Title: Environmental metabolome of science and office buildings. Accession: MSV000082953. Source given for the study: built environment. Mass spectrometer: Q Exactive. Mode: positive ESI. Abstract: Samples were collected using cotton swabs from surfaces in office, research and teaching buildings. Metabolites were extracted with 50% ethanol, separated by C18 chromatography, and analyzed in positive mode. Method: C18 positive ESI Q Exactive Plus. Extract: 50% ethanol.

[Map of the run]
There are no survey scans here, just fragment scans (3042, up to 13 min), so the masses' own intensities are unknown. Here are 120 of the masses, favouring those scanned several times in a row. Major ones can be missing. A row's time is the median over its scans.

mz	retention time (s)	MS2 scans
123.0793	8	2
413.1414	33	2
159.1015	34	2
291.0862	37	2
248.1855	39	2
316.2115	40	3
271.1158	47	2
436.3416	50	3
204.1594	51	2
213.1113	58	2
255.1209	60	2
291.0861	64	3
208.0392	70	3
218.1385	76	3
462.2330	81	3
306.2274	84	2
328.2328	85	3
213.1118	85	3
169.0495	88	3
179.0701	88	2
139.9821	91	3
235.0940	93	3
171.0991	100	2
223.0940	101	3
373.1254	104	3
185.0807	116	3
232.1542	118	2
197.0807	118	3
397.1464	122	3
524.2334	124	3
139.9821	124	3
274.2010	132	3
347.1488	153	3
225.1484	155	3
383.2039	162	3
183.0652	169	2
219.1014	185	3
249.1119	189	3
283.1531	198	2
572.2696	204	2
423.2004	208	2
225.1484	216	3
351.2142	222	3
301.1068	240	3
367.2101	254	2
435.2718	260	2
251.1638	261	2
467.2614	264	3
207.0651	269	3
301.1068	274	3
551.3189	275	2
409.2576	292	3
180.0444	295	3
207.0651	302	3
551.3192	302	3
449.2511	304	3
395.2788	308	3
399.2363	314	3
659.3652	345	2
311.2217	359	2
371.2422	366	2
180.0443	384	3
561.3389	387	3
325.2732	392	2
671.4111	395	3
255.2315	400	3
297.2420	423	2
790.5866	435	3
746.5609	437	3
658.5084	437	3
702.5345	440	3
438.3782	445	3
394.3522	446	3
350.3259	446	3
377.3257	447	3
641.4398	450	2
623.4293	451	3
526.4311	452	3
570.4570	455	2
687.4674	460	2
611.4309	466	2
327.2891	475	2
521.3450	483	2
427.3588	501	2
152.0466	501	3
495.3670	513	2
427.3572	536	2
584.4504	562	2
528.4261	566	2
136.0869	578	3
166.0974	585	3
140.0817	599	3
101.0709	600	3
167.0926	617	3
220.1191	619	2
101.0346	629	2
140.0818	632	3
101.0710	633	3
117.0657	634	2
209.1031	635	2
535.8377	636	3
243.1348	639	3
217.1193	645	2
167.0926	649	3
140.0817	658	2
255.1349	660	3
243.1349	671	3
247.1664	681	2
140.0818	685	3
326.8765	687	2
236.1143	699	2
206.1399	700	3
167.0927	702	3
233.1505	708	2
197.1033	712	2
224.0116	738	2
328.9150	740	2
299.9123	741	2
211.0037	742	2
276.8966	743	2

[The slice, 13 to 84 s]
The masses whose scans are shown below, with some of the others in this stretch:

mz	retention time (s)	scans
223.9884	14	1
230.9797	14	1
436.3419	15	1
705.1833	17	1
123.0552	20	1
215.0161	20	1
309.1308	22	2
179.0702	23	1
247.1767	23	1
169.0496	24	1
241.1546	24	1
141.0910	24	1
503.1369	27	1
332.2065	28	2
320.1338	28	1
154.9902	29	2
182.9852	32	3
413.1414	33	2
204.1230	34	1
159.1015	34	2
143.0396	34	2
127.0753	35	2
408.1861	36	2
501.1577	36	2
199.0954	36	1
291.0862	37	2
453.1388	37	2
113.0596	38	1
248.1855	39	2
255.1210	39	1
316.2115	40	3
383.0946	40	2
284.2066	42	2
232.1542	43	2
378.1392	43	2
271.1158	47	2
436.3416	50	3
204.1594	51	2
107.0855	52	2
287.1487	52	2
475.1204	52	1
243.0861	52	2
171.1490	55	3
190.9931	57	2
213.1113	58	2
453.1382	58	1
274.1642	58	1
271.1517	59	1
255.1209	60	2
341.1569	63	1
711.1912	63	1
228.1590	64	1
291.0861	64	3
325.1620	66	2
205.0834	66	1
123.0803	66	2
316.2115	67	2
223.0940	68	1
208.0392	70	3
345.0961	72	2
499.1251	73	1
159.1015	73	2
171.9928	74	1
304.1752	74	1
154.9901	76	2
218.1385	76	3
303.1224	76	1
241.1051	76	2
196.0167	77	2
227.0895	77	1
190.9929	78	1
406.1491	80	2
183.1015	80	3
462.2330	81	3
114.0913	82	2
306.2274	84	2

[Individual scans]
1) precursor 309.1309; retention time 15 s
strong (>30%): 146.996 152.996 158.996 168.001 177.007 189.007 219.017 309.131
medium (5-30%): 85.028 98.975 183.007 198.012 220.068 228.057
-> Small ions: 85.028 C4H5O2+.

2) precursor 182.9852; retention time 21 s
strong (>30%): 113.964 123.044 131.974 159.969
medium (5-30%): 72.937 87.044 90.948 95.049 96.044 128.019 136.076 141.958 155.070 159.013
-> Reads as iron adduct ion (FeC5H7N2O2+). Confidence 0.88.

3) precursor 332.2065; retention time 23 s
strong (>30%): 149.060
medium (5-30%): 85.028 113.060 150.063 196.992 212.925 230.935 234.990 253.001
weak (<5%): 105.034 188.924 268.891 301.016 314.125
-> Tentative formulas, best first: C16H30NO6+ 0.18. Small ions: 113.060 C6H9O2+, 85.028 C4H5O2+.

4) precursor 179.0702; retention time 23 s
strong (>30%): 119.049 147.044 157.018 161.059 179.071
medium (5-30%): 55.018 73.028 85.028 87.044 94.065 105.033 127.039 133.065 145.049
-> Neutral losses: H2O to 161.059, CH4O to 147.044, CH2O2 to 133.065, C2H4O2 to 119.049. Small ions: 127.039 C6H7O3+, 87.044 C4H7O2+, 85.028 C4H5O2+, 73.028 C3H5O2+, 55.018 C3H3O+.

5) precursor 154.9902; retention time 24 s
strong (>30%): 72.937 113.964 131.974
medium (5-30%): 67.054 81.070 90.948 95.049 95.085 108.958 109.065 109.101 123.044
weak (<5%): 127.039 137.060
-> Reads as iron adduct ion (FeC4H7N2O+). Confidence 0.89.

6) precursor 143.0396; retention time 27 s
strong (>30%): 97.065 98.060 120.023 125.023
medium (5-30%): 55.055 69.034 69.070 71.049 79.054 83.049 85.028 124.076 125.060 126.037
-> Small ions: 98.060 C5H8NO+, 97.065 C6H9O+, 83.049 C5H7O+, 79.054 C6H7+, 71.049 C4H7O+, 69.070 C5H9+, 69.034 C4H5O+.

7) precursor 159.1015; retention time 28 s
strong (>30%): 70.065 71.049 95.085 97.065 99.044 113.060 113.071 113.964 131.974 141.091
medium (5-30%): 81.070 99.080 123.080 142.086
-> Neutral losses: H2O to 141.091, C2H6O to 113.060, C2H4O2 to 99.080, CH2O2 + H2O to 95.085. Small ions: 141.091 C8H13O2+, 113.071 C5H9N2O+, 113.060 C6H9O2+, 99.080 C6H11O+, 99.044 C5H7O2+, 97.065 C6H9O+, 95.085 C7H11+, 81.070 C6H9+, 71.049 C4H7O+.

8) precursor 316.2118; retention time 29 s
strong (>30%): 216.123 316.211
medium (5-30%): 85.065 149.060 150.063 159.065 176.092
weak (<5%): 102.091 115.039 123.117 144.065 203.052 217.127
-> [M+H]+ of C16H29NO5; best candidate, uncertain: COC(=O)CCC(=O)OCCN1C(C)(C)CC(O)CC1(C)C. Confidence 0.64.
Chance of each structure for C16H29NO5 [M+H]+: COC(=O)CCC(=O)OCCN1C(C)(C)CC(O)CC1(C)C: 0.64; C=C(CC(=O)OC)OOCCN1C(C)(C)CC(O)CC1(C)C: 0.06; COC(=O)CCC(=O)OCCN1C(C)(C)CCC(O)C1(C)C: 0.03; none of these: 0.27
Peak assignments: m/z 85.065 C5H9O+; m/z 102.091 C5H12NO+; m/z 115.039 C5H7O3+; m/z 149.060 C9H9O2+; m/z 159.065 C7H11O4+; m/z 176.092 C7H14NO4+; m/z 216.123 C10H18NO4+; m/z 316.211 C16H30NO5+ (precursor)

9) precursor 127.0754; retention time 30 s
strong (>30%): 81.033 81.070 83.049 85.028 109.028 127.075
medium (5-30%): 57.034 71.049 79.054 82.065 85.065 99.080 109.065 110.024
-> C7H11O2+; most likely C7H10O2 as [M+H]+. No structure assigned. Confidence 0.80.
Peak assignments: m/z 57.034 C3H5O+ (loss of C4H6O); m/z 71.049 C4H7O+ (loss of C3H4O); m/z 79.054 C6H7+ (loss of CH4O2); m/z 81.033 C5H5O+ (loss of C2H6O); m/z 81.070 C6H9+ (loss of CH2O2); m/z 83.049 C5H7O+ (loss of C2H4O); m/z 85.028 C4H5O2+ (loss of C3H6); m/z 85.065 C5H9O+ (loss of C2H2O); m/z 99.080 C6H11O+ (loss of CO); m/z 109.065 C7H9O+ (loss of H2O); m/z 127.075 C7H11O2+ (precursor)

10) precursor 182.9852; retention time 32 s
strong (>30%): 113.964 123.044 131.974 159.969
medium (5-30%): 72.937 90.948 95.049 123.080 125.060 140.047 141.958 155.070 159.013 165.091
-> Reads as iron adduct ion (FeC5H7N2O2+). Confidence 0.88.

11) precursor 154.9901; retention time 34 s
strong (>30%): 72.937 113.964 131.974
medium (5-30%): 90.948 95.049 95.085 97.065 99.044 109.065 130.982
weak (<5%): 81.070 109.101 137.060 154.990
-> Reads as iron adduct ion (FeC4H7N2O+). Confidence 0.89.

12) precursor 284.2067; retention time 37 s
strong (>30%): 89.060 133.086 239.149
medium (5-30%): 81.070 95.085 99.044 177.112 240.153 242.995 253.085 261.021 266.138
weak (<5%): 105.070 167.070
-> [M+NH4]+ of C12H26O6; best candidate, uncertain: 3,6,9,12,15-Pentaoxaheptadecan-1-ol, CCOCCOCCOCCOCCOCCO. Confidence 0.51. Class: Organooxygen compounds.
Chance of each structure for C12H26O6 [M+NH4]+: 3,6,9,12,15-Pentaoxaheptadecan-1-ol, CCOCCOCCOCCOCCOCCO: 0.51; none of these: 0.49
Peak assignments: m/z 81.070 C6H9+; m/z 89.060 C4H9O2+; m/z 95.085 C7H11+; m/z 99.044 C5H7O2+; m/z 105.070 C8H9+; m/z 133.086 C6H13O3+; m/z 239.149 C10H23O6+ (loss of C2H7N)

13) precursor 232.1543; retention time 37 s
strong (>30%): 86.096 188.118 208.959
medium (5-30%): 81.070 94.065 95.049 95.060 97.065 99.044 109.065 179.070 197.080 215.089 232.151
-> Composition C11H22NO4+; not identified further. This scan alone may not settle the call. Confidence 0.96.
Peak assignments: m/z 81.070 C6H9+; m/z 86.096 C5H12N+; m/z 94.065 C6H8N+; m/z 95.049 C6H7O+; m/z 97.065 C6H9O+; m/z 99.044 C5H7O2+; m/z 109.065 C7H9O+

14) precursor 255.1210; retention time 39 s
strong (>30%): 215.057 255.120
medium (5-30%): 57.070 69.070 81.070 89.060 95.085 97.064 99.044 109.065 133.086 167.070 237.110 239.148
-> Tentative composition C11H20NaO5+. Confidence 0.77.
Peak assignments: m/z 57.070 C4H9+; m/z 69.070 C5H9+; m/z 81.070 C6H9+; m/z 89.060 C4H9O2+; m/z 95.085 C7H11+; m/z 97.064 C6H9O+; m/z 99.044 C5H7O2+; m/z 109.065 C7H9O+; m/z 133.086 C6H13O3+; m/z 167.070 C9H11O3+; m/z 237.110 C11H18NaO4+ (loss of H2O); m/z 255.120 C11H20NaO5+ (precursor)

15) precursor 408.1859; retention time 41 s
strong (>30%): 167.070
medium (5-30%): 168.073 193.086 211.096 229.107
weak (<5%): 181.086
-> Tentatively COc1cc(CC(O)CO)cc(OC)c1OC1OC(CO)C(O)C(O)C1O or a related isomer (C17H26O10, [M+NH4]+). Confidence 0.53.
Peak assignments: m/z 167.070 C9H11O3+; m/z 193.086 C11H13O3+; m/z 211.096 C11H15O4+; m/z 229.107 C11H17O5+

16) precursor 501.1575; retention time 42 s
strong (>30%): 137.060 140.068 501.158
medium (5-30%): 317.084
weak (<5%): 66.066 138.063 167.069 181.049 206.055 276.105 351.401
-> Composition C20H30NaO13+; not identified further. Confidence 0.99.
Peak assignments: m/z 137.060 C8H9O2+; m/z 181.049 C9H9O4+; m/z 317.084 C11H18NaO9+; m/z 501.158 C20H30NaO13+ (precursor)

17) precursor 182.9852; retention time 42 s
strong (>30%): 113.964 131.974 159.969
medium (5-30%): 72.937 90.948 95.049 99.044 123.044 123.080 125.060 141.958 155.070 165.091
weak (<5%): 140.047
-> Reads as iron adduct ion (FeC5H7N2O2+). This scan alone may not settle the call. Confidence 0.86.

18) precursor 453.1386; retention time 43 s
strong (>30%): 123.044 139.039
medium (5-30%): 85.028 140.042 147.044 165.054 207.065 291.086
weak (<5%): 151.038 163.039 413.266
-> Tentatively Catechin 7-O-glucopyranoside, OCC1OC(Oc2cc(O)c3c(c2)OC(c2ccc(O)c(O)c2)C(O)C3)C(O)C(O)C1O or a related isomer (C21H24O11, [M+H]+). Confidence 0.50. Class: Flavonoids.
Peak assignments: m/z 85.028 C4H5O2+; m/z 123.044 C7H7O2+; m/z 139.039 C7H7O3+; m/z 147.044 C9H7O2+; m/z 165.054 C9H9O3+; m/z 207.065 C11H11O4+; m/z 291.086 C15H15O6+

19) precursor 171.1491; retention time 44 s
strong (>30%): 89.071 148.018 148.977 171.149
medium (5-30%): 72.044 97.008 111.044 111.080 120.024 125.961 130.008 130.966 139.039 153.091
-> Composition C9H19N2O+; not identified further. This scan alone may not settle the call. Some main peaks are unassigned, so the spectrum may be mixed.

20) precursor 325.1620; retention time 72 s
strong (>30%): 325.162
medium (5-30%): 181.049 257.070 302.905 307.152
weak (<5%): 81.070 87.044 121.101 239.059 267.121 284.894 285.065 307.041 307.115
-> C15H26NaO6+; most likely C15H26O6 as [M+Na]+. No structure assigned.

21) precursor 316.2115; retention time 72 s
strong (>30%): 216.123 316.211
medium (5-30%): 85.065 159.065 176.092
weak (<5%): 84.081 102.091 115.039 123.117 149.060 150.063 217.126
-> [M+H]+ of C16H29NO5; best candidate, uncertain: COC(=O)CCC(=O)OCCN1C(C)(C)CC(O)CC1(C)C. Confidence 0.66.
Chance of each structure for C16H29NO5 [M+H]+: COC(=O)CCC(=O)OCCN1C(C)(C)CC(O)CC1(C)C: 0.66; C=C(CC(=O)OC)OOCCN1C(C)(C)CC(O)CC1(C)C: 0.06; COC(=O)CCC(=O)OCCN1C(C)(C)CCC(O)C1(C)C: 0.03; none of these: 0.25
Peak assignments: m/z 85.065 C5H9O+; m/z 102.091 C5H12NO+; m/z 115.039 C5H7O3+; m/z 123.117 C9H15+; m/z 149.060 C9H9O2+; m/z 159.065 C7H11O4+; m/z 176.092 C7H14NO4+; m/z 216.123 C10H18NO4+; m/z 316.211 C16H30NO5+ (precursor)

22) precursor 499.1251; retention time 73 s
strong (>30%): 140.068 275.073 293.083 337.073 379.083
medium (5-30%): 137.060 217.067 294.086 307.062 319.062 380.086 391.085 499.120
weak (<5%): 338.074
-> Neutral losses: C6H10O5 to 337.073. Small ions: 137.060 C8H9O2+.

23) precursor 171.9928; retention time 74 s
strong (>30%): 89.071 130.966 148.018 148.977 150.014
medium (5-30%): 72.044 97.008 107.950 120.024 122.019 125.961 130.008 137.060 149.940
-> Reads as iron adduct ion (FeC4H8N2O2+). This scan alone may not settle the call. Confidence 0.92.

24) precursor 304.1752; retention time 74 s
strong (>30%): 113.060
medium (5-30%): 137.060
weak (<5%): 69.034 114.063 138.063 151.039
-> Likely C=C(C)C(=O)OCCOCCOCCOC(=O)C(=C)C (C14H22O6, [M+NH4]+). Confidence 0.76. Class: Carboxylic acids and derivatives.
Chance of each structure for C14H22O6 [M+NH4]+: C=C(C)C(=O)OCCOCCOCCOC(=O)C(=C)C: 0.76; none of these: 0.24
Peak assignments: m/z 113.060 C6H9O2+ (*CCOC(=O)C(=C)C); m/z 137.060 C8H9O2+; m/z 151.039 C8H7O3+

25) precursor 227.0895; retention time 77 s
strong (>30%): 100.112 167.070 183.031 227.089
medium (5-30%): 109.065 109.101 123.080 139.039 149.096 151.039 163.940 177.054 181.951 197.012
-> Composition C9H16NaO5+; not identified further. Another ion of the same compound would help confirm this.

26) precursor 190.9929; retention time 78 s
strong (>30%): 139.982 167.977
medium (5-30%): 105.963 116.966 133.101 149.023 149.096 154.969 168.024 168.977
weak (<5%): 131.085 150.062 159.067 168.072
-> Likely inorganic or metal-containing ion. Confidence 0.80.

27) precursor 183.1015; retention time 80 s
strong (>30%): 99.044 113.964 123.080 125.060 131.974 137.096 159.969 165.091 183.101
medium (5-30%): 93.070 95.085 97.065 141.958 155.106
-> C10H15O3+; most likely C10H14O3 as [M+H]+. No structure assigned. Confidence 0.85.
Peak assignments: m/z 93.070 C7H9+ (loss of C3H6O3); m/z 95.085 C7H11+ (loss of C3H4O3); m/z 97.065 C6H9O+ (loss of C4H6O2); m/z 99.044 C5H7O2+ (loss of C5H8O); m/z 125.060 C7H9O2+ (loss of C3H6O); m/z 137.096 C9H13O+ (loss of CH2O2); m/z 155.106 C9H15O2+ (loss of CO); m/z 165.091 C10H13O2+ (loss of H2O); m/z 183.101 C10H15O3+ (precursor)

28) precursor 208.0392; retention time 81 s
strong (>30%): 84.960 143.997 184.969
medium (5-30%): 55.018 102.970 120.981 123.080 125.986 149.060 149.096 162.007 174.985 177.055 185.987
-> Small ions: 55.018 C3H3O+.

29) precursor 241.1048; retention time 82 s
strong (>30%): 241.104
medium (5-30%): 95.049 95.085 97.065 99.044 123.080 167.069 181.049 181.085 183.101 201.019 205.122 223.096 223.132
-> Tentative composition C10H18NaO5+. Another ion of the same compound would help confirm this. Confidence 0.79.
Peak assignments: m/z 95.049 C6H7O+; m/z 95.085 C7H11+; m/z 97.065 C6H9O+; m/z 99.044 C5H7O2+; m/z 167.069 C9H11O3+; m/z 181.085 C10H13O3+; m/z 183.101 C10H15O3+; m/z 241.104 C10H18NaO5+ (precursor)

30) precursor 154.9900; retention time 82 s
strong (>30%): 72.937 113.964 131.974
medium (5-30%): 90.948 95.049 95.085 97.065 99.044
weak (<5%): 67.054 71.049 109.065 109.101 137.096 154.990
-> Likely inorganic or metal-containing ion. Confidence 0.80.

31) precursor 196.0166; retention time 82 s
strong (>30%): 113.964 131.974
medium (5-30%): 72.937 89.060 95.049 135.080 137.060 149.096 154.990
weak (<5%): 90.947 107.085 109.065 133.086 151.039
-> Reads as iron adduct ion (FeC6H10N3O+). Confidence 0.73.

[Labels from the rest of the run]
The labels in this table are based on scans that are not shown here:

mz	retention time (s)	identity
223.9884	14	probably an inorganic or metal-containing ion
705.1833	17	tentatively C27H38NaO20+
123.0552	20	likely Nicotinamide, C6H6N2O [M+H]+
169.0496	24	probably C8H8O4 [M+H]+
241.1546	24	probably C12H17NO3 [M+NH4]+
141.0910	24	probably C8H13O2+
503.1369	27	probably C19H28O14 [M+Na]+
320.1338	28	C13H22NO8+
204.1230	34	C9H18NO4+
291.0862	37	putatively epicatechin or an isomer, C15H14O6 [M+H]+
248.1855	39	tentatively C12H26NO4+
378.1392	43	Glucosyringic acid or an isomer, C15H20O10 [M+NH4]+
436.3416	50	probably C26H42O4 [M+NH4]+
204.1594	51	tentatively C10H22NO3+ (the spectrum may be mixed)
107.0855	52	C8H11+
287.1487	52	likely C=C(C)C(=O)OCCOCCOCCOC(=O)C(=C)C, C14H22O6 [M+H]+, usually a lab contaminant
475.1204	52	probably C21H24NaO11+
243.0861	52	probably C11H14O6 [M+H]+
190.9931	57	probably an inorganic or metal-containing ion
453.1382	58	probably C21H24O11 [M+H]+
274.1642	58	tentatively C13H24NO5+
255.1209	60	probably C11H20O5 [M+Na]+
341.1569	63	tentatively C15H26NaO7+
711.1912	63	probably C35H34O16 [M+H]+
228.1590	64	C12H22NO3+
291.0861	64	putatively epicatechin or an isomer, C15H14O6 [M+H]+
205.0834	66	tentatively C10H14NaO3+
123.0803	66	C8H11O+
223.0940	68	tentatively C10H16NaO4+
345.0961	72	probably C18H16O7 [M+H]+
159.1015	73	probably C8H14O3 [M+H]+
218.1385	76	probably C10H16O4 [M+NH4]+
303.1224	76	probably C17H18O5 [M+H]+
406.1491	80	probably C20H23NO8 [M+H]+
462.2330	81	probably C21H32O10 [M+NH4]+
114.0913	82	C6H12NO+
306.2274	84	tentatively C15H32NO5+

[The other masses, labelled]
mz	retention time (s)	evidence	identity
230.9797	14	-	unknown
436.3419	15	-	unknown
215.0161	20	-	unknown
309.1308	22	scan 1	unknown
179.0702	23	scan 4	unknown
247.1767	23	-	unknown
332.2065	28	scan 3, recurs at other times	unknown (perhaps background, or a peak's tail)
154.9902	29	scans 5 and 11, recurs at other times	probably an iron adduct ion (perhaps background, or a peak's tail)
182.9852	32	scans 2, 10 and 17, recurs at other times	probably an iron adduct ion (perhaps background, or a peak's tail)
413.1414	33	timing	probably [M+Na]+ of the molecule that gives 408.1861 (tentatively COc1cc(CC(O)CO)cc(OC)c1OC1OC(CO)C(O)C(O)C1O or an isomer)
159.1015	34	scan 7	unknown
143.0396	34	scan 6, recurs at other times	unknown (perhaps background, or a peak's tail)
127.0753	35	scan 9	probably C7H10O2 [M+H]+
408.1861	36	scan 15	tentatively COc1cc(CC(O)CO)cc(OC)c1OC1OC(CO)C(O)C(O)C1O or an isomer, C17H26O10 [M+NH4]+
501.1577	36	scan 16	C20H30NaO13+
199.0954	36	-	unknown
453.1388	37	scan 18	tentatively Catechin 7-O-glucopyranoside or an isomer, C21H24O11 [M+H]+
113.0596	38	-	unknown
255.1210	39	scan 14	tentatively C11H20NaO5+
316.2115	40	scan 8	tentatively COC(=O)CCC(=O)OCCN1C(C)(C)CC(O)CC1(C)C, C16H29NO5 [M+H]+, usually a lab contaminant
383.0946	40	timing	probably [M+Na]+ of the molecule that gives 378.1392 (Glucosyringic acid or an isomer)
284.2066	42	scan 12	tentatively 3,6,9,12,15-Pentaoxaheptadecan-1-ol, C12H26O6 [M+NH4]+, usually a lab contaminant
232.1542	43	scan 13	probably C11H22NO4+
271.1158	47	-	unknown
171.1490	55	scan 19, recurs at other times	probably C9H19N2O+ (the spectrum may be mixed) (perhaps background, or a peak's tail)
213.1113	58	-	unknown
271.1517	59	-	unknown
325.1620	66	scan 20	probably C15H26O6 [M+Na]+
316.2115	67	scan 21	tentatively COC(=O)CCC(=O)OCCN1C(C)(C)CC(O)CC1(C)C, C16H29NO5 [M+H]+, usually a lab contaminant
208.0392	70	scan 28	unknown
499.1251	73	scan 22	unknown
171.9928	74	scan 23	probably an iron adduct ion
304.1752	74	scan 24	likely C=C(C)C(=O)OCCOCCOCCOC(=O)C(=C)C, C14H22O6 [M+NH4]+, usually a lab contaminant
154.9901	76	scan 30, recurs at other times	probably an inorganic or metal-containing ion (perhaps background, or a peak's tail)
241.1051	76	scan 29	tentatively C10H18NaO5+
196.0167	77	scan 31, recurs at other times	probably an iron adduct ion (perhaps background, or a peak's tail)
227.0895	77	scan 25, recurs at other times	probably C9H16NaO5+ (perhaps background, or a peak's tail)
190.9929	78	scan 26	probably an inorganic or metal-containing ion
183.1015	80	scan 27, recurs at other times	probably C10H14O3 [M+H]+ (perhaps background, or a peak's tail)

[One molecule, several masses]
- At 36 s, 2 masses probably come from one molecule, tentatively COc1cc(CC(O)CO)cc(OC)c1OC1OC(CO)C(O)C(O)C1O or an isomer (C17H26O10): 408.1861 [M+NH4]+ and 413.1414 [M+Na]+.
- At 43 s, 2 masses probably come from one molecule, Glucosyringic acid or an isomer (C15H20O10): 378.1392 [M+NH4]+ and 383.0946 [M+Na]+.